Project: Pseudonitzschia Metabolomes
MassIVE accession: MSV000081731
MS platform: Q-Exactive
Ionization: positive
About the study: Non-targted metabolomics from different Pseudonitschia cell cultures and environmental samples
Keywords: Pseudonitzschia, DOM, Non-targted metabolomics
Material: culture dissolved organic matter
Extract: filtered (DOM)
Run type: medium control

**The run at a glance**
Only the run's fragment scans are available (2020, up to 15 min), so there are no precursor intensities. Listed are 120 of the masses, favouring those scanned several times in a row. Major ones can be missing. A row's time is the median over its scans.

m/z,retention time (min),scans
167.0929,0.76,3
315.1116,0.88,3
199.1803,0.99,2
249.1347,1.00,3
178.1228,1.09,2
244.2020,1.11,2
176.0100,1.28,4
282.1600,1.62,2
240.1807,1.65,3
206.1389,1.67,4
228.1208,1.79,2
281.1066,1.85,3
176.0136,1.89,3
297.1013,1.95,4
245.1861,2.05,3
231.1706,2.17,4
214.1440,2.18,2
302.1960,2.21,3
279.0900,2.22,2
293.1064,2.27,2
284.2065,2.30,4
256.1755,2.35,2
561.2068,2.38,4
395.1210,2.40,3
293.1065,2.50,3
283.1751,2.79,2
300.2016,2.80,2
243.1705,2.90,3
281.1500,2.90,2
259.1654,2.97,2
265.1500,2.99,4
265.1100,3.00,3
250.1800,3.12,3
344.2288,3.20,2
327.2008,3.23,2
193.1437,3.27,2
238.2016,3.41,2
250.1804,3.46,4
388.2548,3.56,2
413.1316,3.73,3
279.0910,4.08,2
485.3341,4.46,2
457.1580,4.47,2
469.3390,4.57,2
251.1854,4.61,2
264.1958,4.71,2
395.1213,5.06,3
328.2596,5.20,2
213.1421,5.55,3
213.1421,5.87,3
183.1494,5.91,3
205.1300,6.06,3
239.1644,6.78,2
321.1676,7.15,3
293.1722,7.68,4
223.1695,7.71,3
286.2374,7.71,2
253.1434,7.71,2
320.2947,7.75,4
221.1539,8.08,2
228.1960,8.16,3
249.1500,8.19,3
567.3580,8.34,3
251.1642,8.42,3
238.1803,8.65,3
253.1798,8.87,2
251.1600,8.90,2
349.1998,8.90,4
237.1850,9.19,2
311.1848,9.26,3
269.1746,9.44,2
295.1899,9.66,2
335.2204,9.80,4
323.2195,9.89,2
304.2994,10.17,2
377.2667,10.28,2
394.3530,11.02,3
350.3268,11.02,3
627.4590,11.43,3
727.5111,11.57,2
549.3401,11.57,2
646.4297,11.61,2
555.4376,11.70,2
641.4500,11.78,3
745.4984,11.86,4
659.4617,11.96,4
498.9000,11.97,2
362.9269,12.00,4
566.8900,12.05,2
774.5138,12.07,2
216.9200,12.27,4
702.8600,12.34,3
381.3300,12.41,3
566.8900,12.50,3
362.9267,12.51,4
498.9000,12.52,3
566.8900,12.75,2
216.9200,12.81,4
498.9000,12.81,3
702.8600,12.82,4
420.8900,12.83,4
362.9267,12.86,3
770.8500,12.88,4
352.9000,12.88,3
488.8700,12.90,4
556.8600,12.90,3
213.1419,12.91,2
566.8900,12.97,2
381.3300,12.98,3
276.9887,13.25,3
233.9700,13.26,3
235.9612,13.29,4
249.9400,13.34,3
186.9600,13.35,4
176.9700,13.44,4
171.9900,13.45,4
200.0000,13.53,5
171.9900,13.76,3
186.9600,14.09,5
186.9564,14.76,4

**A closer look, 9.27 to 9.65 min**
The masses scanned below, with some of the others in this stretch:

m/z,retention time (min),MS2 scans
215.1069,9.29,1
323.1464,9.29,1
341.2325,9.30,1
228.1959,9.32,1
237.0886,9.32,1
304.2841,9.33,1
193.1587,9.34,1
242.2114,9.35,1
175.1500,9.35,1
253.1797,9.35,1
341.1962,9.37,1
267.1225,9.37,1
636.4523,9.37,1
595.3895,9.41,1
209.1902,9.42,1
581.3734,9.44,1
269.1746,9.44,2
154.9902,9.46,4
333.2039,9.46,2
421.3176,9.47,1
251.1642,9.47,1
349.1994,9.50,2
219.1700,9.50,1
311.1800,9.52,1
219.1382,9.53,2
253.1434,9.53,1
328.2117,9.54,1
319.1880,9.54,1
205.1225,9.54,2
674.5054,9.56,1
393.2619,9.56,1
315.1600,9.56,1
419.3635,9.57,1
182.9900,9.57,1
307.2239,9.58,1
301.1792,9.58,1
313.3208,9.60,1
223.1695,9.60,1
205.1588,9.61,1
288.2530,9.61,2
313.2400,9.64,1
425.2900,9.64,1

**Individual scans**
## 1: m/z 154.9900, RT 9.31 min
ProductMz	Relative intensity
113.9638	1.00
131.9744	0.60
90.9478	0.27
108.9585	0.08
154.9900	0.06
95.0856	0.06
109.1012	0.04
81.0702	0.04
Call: Reads as iron adduct ion (FeC4H7N2O+). (p = 0.92)

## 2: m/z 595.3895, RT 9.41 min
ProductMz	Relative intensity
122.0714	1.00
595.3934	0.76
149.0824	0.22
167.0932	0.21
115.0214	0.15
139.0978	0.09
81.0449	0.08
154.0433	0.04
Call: Small ions: 167.0932 C7H11N4O+, 149.0824 C7H9N4+, 139.0978 C6H11N4+, 122.0714 C6H8N3+, 81.0449 C4H5N2+.

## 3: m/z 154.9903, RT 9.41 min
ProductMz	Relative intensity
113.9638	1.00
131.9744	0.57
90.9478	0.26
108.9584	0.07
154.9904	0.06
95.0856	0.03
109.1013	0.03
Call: Reads as iron adduct ion (FeC4H7N2O+). (p = 0.92)

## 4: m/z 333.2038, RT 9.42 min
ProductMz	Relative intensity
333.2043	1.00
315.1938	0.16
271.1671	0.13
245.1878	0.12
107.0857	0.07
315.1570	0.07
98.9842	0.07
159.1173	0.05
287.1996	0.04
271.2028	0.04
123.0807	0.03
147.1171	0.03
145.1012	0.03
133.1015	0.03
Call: C18H30NaO4+; most likely C18H30O4 as [M+Na]+. No structure assigned. (p = 0.71).
Peak assignments: 107.0857: C8H11+ | 123.0807: C8H11O+ | 133.1015: C10H13+ | 145.1012: C11H13+ | 147.1171: C11H15+ | 159.1173: C12H15+ | 245.1878: C15H26NaO+ loss of C3H4O3 | 271.1671: C16H24NaO2+ loss of C2H6O2 | 271.2028: C17H28NaO+ loss of CH2O3 | 315.1938: C18H28NaO3+ loss of H2O | 333.2043: precursor

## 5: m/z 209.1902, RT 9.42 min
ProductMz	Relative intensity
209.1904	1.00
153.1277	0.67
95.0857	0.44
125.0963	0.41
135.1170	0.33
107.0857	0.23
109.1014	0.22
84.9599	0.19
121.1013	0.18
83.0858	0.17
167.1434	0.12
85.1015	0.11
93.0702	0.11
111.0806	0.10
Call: The ion is C14H25O+. (p = 1.00).
Peak assignments: 83.0858: C6H11+ | 85.1015: C6H13+ | 93.0702: C7H9+ | 95.0857: C7H11+ | 107.0857: C8H11+ | 109.1014: C8H13+ | 111.0806: C7H11O+ loss of C7H14 | 121.1013: C9H13+ loss of C5H12O | 125.0963: C8H13O+ loss of C6H12 | 135.1170: C10H15+ loss of C4H10O | 153.1277: C10H17O+ loss of C4H8 | 167.1434: C11H19O+ loss of C3H6 | 209.1904: precursor

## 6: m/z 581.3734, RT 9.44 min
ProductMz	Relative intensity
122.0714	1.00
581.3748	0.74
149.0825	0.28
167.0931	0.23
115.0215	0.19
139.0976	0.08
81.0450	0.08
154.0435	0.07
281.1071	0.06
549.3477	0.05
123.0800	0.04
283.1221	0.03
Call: Small ions: 167.0931 C7H11N4O+, 149.0825 C7H9N4+, 139.0976 C6H11N4+, 122.0714 C6H8N3+, 81.0450 C4H5N2+. Formula candidates: C30H53N4O5S+ 0.39.

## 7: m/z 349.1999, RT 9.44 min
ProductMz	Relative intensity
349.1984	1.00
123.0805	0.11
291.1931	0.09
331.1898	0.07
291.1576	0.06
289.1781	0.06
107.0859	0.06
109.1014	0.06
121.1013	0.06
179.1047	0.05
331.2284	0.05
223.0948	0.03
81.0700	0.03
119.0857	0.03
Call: Precursor loses H2O to 331.1898, C2H4O2 to 289.1781. Small ions: 123.0805 C8H11O+, 121.1013 C9H13+, 119.0857 C9H11+, 109.1014 C8H13+, 107.0859 C8H11+, 81.0700 C6H9+.

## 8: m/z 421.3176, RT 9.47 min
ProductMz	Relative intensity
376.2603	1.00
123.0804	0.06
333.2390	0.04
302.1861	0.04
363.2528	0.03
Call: Precursor loses C2H7N to 376.2603. Formula candidates: C23H41N4O3+ 0.53. If right, neutral C23H40N4O3, [M+H]+. Under C23H41N4O3+: assigned ions: 376.2603 C21H34N3O3+, 123.0804 C8H11O+.

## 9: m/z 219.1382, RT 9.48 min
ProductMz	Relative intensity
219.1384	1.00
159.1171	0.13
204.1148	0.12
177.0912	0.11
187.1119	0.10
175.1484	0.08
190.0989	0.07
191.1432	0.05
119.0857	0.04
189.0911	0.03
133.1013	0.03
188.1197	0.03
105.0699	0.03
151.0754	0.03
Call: The ion is C14H19O2+. (p = 1.00).
Peak assignments: 105.0699: C8H9+ | 119.0857: C9H11+ | 133.1013: C10H13+ loss of C4H6O2 | 151.0754: C9H11O2+ loss of C5H8 | 159.1171: C12H15+ loss of C2H4O2 | 175.1484: C13H19+ loss of CO2 | 177.0912: C11H13O2+ loss of C3H6 | 187.1119: C13H15O+ loss of CH4O | 188.1197: C13H16O+• | 189.0911: C12H13O2+ loss of C2H6 | 190.0989: C12H14O2+• | 191.1432: C13H19O+ loss of CO | 204.1148: C13H16O2+• | 219.1384: precursor

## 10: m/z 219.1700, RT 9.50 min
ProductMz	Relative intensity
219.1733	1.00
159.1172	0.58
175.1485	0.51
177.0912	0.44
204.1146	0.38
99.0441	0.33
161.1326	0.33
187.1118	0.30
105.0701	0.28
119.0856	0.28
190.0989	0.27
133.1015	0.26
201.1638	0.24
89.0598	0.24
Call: Small ions: 89.0598 C4H9O2+. Often a marker: 89.0598 (polyethylene glycol unit); isomers are possible.

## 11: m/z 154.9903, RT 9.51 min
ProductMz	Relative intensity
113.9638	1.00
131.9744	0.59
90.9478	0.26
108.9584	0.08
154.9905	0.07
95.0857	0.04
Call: Reads as iron adduct ion (FeC4H7N2O+). (p = 0.92)

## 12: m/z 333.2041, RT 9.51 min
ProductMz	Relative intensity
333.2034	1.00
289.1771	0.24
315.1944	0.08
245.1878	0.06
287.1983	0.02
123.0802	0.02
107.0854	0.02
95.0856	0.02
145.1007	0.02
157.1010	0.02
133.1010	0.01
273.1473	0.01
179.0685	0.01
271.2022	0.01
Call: C18H30NaO4+; most likely C18H30O4 as [M+Na]+. No structure assigned. (p = 0.92).
Peak assignments: 95.0856: C7H11+ | 107.0854: C8H11+ | 123.0802: C8H11O+ | 133.1010: C10H13+ | 145.1007: C11H13+ | 157.1010: C12H13+ | 179.0685: C8H12NaO3+ | 245.1878: C15H26NaO+ loss of C3H4O3 | 273.1473: C15H22NaO3+ loss of C3H8O | 287.1983: C17H28NaO2+ loss of CH2O2 | 289.1771: C16H26NaO3+ loss of C2H4O | 315.1944: C18H28NaO3+ loss of H2O | 333.2034: precursor

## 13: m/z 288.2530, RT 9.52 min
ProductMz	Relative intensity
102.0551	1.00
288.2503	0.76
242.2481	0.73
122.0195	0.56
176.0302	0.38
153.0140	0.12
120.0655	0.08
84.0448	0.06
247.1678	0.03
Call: Precursor loses CH2O2 to 242.2481. Small ions: 120.0655 C4H10NO3+, 102.0551 C4H8NO2+, 84.0448 C4H6NO+.

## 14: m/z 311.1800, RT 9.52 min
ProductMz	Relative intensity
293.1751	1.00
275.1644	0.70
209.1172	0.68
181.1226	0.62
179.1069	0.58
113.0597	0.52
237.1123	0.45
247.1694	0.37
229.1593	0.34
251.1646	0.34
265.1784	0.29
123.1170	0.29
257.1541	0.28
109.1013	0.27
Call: Small ions: 123.1170 C9H15+, 113.0597 C6H9O2+, 109.1013 C8H13+.

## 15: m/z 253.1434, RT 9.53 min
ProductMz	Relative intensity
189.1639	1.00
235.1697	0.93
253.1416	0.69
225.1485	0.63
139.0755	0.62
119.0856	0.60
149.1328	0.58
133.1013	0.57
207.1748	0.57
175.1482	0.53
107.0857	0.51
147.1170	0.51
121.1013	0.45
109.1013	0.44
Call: Precursor loses CO to 225.1485, C5H8O4 to 121.1013, C6H10O4 to 107.0857. Small ions: 149.1328 C11H17+, 147.1170 C11H15+, 133.1013 C10H13+, 121.1013 C9H13+, 119.0856 C9H11+, 109.1013 C8H13+, 107.0857 C8H11+.

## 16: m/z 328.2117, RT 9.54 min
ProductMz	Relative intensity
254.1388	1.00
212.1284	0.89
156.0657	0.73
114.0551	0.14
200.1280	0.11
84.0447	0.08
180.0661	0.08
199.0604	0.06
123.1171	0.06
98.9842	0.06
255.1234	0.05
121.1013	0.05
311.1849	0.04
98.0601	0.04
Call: Tentative composition C17H30NO5+. (p = 0.60).
Peak assignments: 84.0447: C4H6NO+ | 114.0551: C5H8NO2+ | 121.1013: C9H13+ | 123.1171: C9H15+ | 156.0657: C7H10NO3+ | 180.0661: C9H10NO3+ | 199.0604: C9H11O5+ | 200.1280: C10H18NO3+ | 212.1284: C11H18NO3+ | 254.1388: C13H20NO4+ loss of C4H10O | 255.1234: C13H19O5+ loss of C4H11N | 311.1849: C17H27O5+ loss of NH3

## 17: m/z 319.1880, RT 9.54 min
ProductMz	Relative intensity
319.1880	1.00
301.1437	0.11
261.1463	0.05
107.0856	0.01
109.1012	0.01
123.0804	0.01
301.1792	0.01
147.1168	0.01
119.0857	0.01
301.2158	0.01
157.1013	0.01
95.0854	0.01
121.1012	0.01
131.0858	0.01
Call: C17H28NaO4+; most likely C17H28O4 as [M+Na]+. No structure assigned.

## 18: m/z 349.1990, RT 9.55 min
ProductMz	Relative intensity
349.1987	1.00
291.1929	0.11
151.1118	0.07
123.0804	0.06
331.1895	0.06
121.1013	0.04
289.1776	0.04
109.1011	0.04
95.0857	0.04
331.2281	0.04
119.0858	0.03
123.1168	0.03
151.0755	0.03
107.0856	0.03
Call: Tentative composition C18H30NaO5+. (p = 0.83).
Peak assignments: 95.0857: C7H11+ | 107.0856: C8H11+ | 109.1011: C8H13+ | 119.0858: C9H11+ | 121.1013: C9H13+ | 123.0804: C8H11O+ | 123.1168: C9H15+ | 151.0755: C9H11O2+ | 151.1118: C10H15O+ | 289.1776: C16H26NaO3+ loss of C2H4O2 | 291.1929: C16H28NaO3+ loss of C2H2O2 | 331.1895: C18H28NaO4+ loss of H2O | 349.1987: precursor

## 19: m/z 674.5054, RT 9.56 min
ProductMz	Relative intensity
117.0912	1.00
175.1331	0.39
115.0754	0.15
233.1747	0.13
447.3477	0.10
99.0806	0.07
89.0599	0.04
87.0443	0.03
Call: Likely PPG (11), CC(O)COC(C)COC(C)COC(C)COC(C)COC(C)COC(C)COC(C)COC(C)COC(C)COC(C)CO (C33H68O12, [M+NH4]+). (p = 0.71). Likely class: Organooxygen compounds.
Candidates for C33H68O12 [M+NH4]+, with the chance of each: PPG (11), CC(O)COC(C)COC(C)COC(C)COC(C)COC(C)COC(C)COC(C)COC(C)COC(C)COC(C)CO, p=71% | not listed, p=29%
Peak assignments: 99.0806: C6H11O+ | 115.0754: C6H11O2+ | 117.0912: C6H13O2+ | 175.1331: C9H19O3+ | 233.1747: C12H25O4+

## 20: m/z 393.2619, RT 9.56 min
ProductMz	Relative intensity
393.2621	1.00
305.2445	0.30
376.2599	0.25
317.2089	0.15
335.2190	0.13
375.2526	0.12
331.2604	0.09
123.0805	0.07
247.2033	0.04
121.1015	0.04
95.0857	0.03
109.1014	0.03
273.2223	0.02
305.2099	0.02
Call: Tentative composition C21H38NaO5+. (p = 0.84).
Peak assignments: 95.0857: C7H11+ | 109.1014: C8H13+ | 121.1015: C9H13+ | 123.0805: C8H11O+ | 247.2033: C15H28NaO+ | 273.2223: C19H29O+ | 305.2099: C17H30NaO3+ loss of C4H8O2 | 305.2445: C18H34NaO2+ loss of C3H4O3 | 317.2089: C18H30NaO3+ loss of C3H8O2 | 331.2604: C20H36NaO2+ loss of CH2O3 | 335.2190: C18H32NaO4+ loss of C3H6O | 393.2621: precursor

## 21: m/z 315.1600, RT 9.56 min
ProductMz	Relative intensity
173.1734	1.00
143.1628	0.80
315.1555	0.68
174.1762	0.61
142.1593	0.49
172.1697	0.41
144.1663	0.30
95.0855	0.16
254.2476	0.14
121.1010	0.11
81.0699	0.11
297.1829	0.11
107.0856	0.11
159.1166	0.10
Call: Small ions: 172.1697 C10H22NO+, 159.1166 C12H15+, 142.1593 C9H20N+, 121.1010 C9H13+, 107.0856 C8H11+, 95.0855 C7H11+, 81.0699 C6H9+.

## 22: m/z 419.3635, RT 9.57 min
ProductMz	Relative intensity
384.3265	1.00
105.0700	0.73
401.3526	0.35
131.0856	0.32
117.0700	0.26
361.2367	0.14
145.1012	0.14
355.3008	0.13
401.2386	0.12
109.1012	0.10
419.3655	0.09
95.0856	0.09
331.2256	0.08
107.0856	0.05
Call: C26H47N2O2+; most likely C26H46N2O2 as [M+H]+. No structure assigned. (p = 0.83).
Peak assignments: 95.0856: C7H11+ | 105.0700: C8H9+ | 107.0856: C8H11+ | 109.1012: C8H13+ | 117.0700: C9H9+ | 131.0856: C10H11+ | 145.1012: C11H13+ | 355.3008: C25H39O+ | 384.3265: C26H42NO+ loss of H2O + NH3 | 401.3526: C26H45N2O+ loss of H2O | 419.3655: precursor

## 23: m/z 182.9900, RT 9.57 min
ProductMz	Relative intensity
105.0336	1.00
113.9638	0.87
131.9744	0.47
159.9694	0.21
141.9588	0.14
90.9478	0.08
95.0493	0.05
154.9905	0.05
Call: Reads as inorganic or metal-containing ion. (p = 0.80)

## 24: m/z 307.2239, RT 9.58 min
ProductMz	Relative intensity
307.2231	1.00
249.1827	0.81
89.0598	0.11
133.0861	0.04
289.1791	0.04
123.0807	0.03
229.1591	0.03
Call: C17H32NaO3+; most likely C17H32O3 as [M+Na]+. No structure assigned. (p = 0.71).
Peak assignments: 249.1827: C14H26NaO2+ loss of C3H6O | 307.2231: precursor

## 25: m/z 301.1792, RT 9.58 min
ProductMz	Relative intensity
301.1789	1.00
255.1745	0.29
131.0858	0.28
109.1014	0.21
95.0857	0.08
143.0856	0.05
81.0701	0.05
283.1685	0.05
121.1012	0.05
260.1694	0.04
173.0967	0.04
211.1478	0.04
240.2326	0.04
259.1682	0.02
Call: C19H25O3+; most likely C19H24O3 as [M+H]+. No structure assigned. (p = 0.94). Likely class: Prenol lipids.
Candidates for C19H24O3 [M+H]+, with the chance of each: Angustanoic acid G, CC(=O)c1ccc2c(c1)CCC1C(C)(C(=O)O)CCCC21C, p=49% | not listed, p=51%
Peak assignments: 81.0701: C6H9+ | 95.0857: C7H11+ | 109.1014: C8H13+ | 121.1012: C9H13+ | 131.0858: C10H11+ | 143.0856: C11H11+ | 173.0967: C12H13O+ | 211.1478: C16H19+ loss of C3H6O3 | 255.1745: C18H23O+ loss of CH2O2 | 301.1789: precursor

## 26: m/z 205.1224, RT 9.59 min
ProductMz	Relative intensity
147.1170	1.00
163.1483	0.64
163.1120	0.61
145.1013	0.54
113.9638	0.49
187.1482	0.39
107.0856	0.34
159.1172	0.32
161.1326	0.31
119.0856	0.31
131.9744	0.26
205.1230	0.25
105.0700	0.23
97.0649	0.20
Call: The ion is C13H17O2+. (p = 0.99).
Peak assignments: 97.0649: C6H9O+ | 105.0700: C8H9+ | 107.0856: C8H11+ loss of C5H6O2 | 119.0856: C9H11+ loss of C4H6O2 | 145.1013: C11H13+ loss of C2H4O2 | 147.1170: C11H15+ loss of C2H2O2 | 159.1172: C12H15+ loss of CH2O2 | 161.1326: C12H17+ loss of CO2 | 163.1120: C11H15O+ loss of C2H2O | 205.1230: precursor

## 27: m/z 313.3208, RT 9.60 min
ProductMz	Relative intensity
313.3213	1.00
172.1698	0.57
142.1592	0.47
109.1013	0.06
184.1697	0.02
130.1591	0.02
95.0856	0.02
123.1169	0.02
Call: C19H41N2O+; most likely C19H40N2O as [M+H]+. No structure assigned. (p = 0.98).
Candidates for C19H40N2O [M+H]+, with the chance of each: CCCCCCCCNCCC(=O)NCCCCCCCC (in silico), p=10% | not listed, p=90%
Peak assignments: 109.1013: C8H13+ | 142.1592: C9H20N+ | 172.1698: C10H22NO+ | 313.3213: precursor

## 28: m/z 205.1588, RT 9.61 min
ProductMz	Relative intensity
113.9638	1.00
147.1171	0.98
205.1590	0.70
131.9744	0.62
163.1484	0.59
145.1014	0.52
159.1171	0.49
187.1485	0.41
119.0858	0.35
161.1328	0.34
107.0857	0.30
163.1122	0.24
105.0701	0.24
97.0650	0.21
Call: The ion is C14H21O+. (p = 1.00).
Peak assignments: 97.0650: C6H9O+ | 105.0701: C8H9+ | 107.0857: C8H11+ loss of C6H10O | 119.0858: C9H11+ loss of C5H10O | 145.1014: C11H13+ loss of C3H8O | 147.1171: C11H15+ loss of C3H6O | 159.1171: C12H15+ loss of C2H6O | 161.1328: C12H17+ loss of C2H4O | 163.1122: C11H15O+ loss of C3H6 | 163.1484: C12H19+ loss of C2H2O | 187.1485: C14H19+ loss of H2O | 205.1590: precursor

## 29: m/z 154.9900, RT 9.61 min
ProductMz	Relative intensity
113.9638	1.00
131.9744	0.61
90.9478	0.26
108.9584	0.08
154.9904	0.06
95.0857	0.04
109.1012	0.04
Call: Reads as iron adduct ion (FeC4H7N2O+). (p = 0.92)

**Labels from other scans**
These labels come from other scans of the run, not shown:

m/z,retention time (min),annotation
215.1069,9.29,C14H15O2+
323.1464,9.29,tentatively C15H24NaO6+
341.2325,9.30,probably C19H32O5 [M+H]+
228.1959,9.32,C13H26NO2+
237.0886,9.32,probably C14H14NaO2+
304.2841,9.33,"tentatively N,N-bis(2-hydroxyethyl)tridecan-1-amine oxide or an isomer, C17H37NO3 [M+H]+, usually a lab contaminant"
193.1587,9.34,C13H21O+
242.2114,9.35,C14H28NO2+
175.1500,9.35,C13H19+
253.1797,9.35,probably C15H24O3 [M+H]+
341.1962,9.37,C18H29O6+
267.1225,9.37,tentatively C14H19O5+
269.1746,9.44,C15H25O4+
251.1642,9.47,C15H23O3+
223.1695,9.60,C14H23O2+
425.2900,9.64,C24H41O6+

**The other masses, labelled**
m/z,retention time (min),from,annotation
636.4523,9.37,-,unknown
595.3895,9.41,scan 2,unknown
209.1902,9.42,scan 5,C14H25O+
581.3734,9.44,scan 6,unknown
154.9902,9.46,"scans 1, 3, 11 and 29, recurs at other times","probably an iron adduct ion (perhaps background, or a peak's tail)"
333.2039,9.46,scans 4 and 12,probably C18H30O4 [M+Na]+
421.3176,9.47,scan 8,unknown
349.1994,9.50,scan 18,tentatively C18H30NaO5+
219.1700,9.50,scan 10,unknown
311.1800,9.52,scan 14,unknown
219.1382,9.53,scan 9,C14H19O2+
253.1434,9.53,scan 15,unknown
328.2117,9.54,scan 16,tentatively C17H30NO5+
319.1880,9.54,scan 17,probably C17H28O4 [M+Na]+
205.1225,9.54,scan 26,C13H17O2+
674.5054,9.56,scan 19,"likely PPG (11), C33H68O12 [M+NH4]+, usually a lab contaminant"
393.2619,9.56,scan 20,tentatively C21H38NaO5+
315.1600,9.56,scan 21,unknown
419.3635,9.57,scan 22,probably C26H46N2O2 [M+H]+
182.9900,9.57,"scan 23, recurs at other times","probably an inorganic or metal-containing ion (perhaps background, or a peak's tail)"
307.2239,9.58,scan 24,probably C17H32O3 [M+Na]+
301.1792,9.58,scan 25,probably C19H24O3 [M+H]+
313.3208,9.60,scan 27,probably C19H40N2O [M+H]+
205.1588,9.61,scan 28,C14H21O+
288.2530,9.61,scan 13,unknown
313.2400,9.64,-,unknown